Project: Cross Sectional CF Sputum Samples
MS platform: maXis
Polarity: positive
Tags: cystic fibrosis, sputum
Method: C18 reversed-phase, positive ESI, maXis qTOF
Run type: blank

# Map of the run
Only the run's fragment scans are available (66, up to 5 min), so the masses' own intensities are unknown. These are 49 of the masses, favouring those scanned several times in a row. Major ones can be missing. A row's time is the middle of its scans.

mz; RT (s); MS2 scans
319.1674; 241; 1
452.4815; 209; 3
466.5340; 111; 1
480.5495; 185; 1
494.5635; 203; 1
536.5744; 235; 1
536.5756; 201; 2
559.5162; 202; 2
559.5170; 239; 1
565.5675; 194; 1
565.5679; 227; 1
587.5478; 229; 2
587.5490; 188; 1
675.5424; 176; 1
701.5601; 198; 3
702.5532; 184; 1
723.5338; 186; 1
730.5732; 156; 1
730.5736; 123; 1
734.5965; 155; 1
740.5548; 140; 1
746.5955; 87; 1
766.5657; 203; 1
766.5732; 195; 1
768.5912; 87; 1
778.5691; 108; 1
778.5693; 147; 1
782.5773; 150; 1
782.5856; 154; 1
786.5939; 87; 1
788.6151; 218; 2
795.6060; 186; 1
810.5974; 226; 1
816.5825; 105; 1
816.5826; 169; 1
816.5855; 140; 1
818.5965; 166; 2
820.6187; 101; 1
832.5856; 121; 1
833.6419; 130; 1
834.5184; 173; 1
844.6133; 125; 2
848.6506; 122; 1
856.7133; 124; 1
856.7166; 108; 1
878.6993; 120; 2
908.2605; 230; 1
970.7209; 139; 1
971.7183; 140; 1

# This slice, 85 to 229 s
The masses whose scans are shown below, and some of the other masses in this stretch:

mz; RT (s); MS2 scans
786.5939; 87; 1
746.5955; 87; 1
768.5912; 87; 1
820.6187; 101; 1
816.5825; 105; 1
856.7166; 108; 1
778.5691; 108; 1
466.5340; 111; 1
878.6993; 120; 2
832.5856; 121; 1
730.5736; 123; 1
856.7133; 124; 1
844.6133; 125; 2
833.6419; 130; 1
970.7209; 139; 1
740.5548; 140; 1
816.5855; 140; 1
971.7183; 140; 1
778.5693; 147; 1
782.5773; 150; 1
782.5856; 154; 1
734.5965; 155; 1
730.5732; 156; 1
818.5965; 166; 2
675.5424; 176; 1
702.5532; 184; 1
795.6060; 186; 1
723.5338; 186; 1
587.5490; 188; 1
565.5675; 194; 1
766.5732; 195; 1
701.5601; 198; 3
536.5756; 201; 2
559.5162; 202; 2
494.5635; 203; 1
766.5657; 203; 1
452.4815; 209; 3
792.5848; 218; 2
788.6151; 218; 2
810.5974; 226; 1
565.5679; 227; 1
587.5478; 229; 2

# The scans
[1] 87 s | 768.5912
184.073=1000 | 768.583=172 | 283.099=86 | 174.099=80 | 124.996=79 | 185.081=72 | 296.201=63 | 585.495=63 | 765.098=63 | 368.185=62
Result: Lipid: PC O-36:4 (C44H82NO7P, [M+H]+).
Assigned peaks: m/z 185.081 C9H13O4+; m/z 296.201 C20H26NO+; m/z 768.583 C44H83NO7P+ (precursor)

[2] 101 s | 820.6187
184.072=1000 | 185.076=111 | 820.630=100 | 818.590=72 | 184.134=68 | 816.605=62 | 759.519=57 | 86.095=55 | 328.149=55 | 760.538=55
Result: C48H87NO7P+; most likely C48H86NO7P as [M+H]+. No structure assigned. Class: Glycerophospholipids.
Assigned peaks: m/z 86.095 C5H12N+; m/z 184.134 C10H18NO2+; m/z 820.630 C48H87NO7P+ (precursor)

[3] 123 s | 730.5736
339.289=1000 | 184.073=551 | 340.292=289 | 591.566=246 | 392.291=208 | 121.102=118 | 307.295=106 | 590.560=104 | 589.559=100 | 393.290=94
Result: Ion formula C41H81NO7P+; adduct and structure open. Class: Glycerophospholipids.
Assigned peaks: m/z 121.102 C9H13+; m/z 339.289 C21H39O3+; m/z 392.291 C20H43NO4P+; m/z 589.559 C39H73O3+; m/z 590.560 C35H77NO3P+

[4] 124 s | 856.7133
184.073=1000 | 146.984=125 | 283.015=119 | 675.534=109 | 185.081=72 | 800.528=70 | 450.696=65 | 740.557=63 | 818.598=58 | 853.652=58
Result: Ion formula probably C50H99NO7P+.
Assigned peaks: m/z 146.984 C4H4O4P+; m/z 185.081 C9H13O4+; m/z 675.534 C38H76O7P+

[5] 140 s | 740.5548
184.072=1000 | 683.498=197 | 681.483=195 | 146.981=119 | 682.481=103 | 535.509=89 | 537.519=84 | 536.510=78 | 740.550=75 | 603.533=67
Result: Ion formula C40H80NNaO7P+; adduct and structure open. Class: Glycerophospholipids.
Assigned peaks: m/z 146.981 C2H5NaO4P+; m/z 681.483 C37H71NaO7P+ loss of C3H9N; m/z 682.481 C36H70NNaO7P+ loss of C4H10; m/z 683.498 C37H73NaO7P+ loss of C3H7N; m/z 740.550 C40H80NNaO7P+ (precursor)

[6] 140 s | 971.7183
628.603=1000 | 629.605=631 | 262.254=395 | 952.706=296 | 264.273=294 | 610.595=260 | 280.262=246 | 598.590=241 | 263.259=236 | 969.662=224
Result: Probably Hex2Cer 42:3;O2, C54H99NO13, as [M+H]+. What was isolated is the M+1 isotope of that ion.

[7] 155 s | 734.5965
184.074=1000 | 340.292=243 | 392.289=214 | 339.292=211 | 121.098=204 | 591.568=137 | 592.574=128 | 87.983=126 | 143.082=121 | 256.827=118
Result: No formula scored well. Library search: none.

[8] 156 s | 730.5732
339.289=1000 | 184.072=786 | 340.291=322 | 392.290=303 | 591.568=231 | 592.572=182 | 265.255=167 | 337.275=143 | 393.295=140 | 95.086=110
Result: Ion formula C41H81NO7P+; adduct and structure open. Class: Glycerophospholipids.
Assigned peaks: m/z 95.086 C7H11+; m/z 337.275 C21H37O3+; m/z 339.289 C21H39O3+; m/z 392.290 C20H43NO4P+; m/z 591.568 C39H75O3+

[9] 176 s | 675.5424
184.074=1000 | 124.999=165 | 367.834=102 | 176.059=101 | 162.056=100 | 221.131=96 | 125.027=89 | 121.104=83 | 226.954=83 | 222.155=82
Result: SM 32:1;O2, C37H75N2O6P, [M+H]+; sphingomyelin by its class-specific fragments.
Assigned peaks: m/z 162.056 C9H8NO2+; m/z 221.131 C10H22O3P+

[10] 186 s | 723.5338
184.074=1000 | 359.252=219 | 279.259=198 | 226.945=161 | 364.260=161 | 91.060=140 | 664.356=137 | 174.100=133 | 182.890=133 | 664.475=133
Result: No formula scored well. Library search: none.

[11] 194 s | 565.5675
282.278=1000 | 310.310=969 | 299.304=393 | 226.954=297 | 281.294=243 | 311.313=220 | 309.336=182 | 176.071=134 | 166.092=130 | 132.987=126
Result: Ion formula probably C36H73N2O2+.
Candidates for C36H72N2O2 [M+H]+, with the chance of each: N-[2-(hexadecanoylamino)ethyl]octadecanamide, CCCCCCCCCCCCCCCCCC(=O)NCCNC(=O)CCCCCCCCCCCCCCC 32%; N-[4-(hexadecanoylamino)butyl]hexadecanamide, CCCCCCCCCCCCCCCC(=O)NCCCCNC(=O)CCCCCCCCCCCCCCC 5%; not listed 63%
Assigned peaks: m/z 281.294 C18H37N2+; m/z 282.278 C18H36NO+; m/z 299.304 C18H39N2O+; m/z 310.310 C20H40NO+

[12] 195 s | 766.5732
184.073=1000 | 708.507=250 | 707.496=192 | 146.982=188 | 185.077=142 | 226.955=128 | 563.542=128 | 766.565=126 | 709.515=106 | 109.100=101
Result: Ion formula C44H81NO7P+; adduct and structure open. Class: Glycerophospholipids.
Assigned peaks: m/z 109.100 C8H13+; m/z 563.542 C37H71O3+; m/z 707.496 C41H72O7P+ loss of C3H9N; m/z 708.507 C41H73O7P+•; m/z 709.515 C41H74O7P+ loss of C3H7N; m/z 766.565 C44H81NO7P+ (precursor)

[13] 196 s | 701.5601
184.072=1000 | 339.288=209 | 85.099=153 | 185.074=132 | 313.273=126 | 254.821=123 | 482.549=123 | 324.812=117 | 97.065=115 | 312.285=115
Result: sphingomyelin; SM 34:2;O2; C39H77N2O6P; [M+H]+.
Assigned peaks: m/z 97.065 C6H9O+; m/z 313.273 C19H37O3+; m/z 339.288 C21H39O3+

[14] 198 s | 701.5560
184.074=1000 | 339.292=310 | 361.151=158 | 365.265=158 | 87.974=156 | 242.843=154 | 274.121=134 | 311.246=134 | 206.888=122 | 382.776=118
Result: sphingomyelin; SM 34:2;O2; C39H77N2O6P; [M+H]+. Only the total of carbons and double bonds is known.

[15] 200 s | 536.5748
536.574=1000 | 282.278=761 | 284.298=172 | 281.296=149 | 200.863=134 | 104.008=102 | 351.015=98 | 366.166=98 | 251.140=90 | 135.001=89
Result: Ion formula probably C36H74NO+.

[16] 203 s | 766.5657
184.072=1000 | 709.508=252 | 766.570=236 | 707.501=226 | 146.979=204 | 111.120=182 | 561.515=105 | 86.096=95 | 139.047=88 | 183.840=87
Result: Small ions: 86.096 C5H12N+. No formula scored well. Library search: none.

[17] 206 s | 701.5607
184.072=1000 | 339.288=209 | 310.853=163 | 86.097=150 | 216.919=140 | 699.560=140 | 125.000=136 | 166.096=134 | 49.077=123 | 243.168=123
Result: sphingomyelin; SM 34:2;O2; C39H77N2O6P; [M+H]+.
Assigned peaks: m/z 86.097 C5H12N+; m/z 125.000 C2H6O4P+; m/z 339.288 C21H39O3+

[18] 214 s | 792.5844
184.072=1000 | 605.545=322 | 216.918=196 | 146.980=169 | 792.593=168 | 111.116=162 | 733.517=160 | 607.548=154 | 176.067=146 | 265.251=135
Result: Small ions: 111.116 C8H15+. No formula scored well. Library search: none.

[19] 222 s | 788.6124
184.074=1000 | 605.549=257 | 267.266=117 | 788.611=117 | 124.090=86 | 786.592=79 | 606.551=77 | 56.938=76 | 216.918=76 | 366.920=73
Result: Lipid: PC 36:1 (C44H86NO8P, [M+H]+).
Assigned peaks: m/z 267.266 C18H35O+; m/z 605.549 C39H73O4+; m/z 788.611 C44H87NO8P+ (precursor)

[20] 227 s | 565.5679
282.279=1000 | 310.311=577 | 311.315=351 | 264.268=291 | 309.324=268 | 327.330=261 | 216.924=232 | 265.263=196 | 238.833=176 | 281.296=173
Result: Ion formula probably C36H73N2O2+. The call may need more than this one scan. Much of the strong signal is not assigned to this ion.

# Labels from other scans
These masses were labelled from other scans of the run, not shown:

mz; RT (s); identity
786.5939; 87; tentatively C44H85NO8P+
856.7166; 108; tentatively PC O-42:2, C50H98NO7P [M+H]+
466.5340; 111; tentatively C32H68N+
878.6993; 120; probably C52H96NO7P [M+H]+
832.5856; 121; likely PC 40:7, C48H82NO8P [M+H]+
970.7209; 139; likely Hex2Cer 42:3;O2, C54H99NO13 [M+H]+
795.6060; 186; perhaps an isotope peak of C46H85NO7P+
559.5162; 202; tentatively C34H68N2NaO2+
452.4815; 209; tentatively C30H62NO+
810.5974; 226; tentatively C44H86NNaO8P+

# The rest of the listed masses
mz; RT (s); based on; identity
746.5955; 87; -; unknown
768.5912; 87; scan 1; PC O-36:4, C44H82NO7P [M+H]+
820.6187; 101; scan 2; probably C48H86NO7P [M+H]+
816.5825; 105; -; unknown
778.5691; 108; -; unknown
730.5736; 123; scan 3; C41H81NO7P+
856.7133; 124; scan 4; tentatively C50H99NO7P+
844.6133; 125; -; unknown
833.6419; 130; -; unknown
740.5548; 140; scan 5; C40H80NNaO7P+
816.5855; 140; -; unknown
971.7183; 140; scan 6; perhaps an isotope peak of C54H100NO13+
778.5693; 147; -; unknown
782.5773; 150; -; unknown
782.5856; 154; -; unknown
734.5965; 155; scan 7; unknown
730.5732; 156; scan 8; C41H81NO7P+
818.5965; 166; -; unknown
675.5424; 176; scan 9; SM 32:1;O2, C37H75N2O6P [M+H]+
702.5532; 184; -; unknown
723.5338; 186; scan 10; unknown
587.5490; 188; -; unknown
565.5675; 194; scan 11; tentatively C36H73N2O2+
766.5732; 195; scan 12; C44H81NO7P+
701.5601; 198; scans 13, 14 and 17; SM 34:2;O2, C39H77N2O6P [M+H]+
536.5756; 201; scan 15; tentatively C36H74NO+
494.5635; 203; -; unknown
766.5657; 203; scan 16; unknown
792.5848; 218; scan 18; unknown
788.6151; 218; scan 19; PC 36:1, C44H86NO8P [M+H]+
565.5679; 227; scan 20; tentatively C36H73N2O2+ (the spectrum may be mixed)
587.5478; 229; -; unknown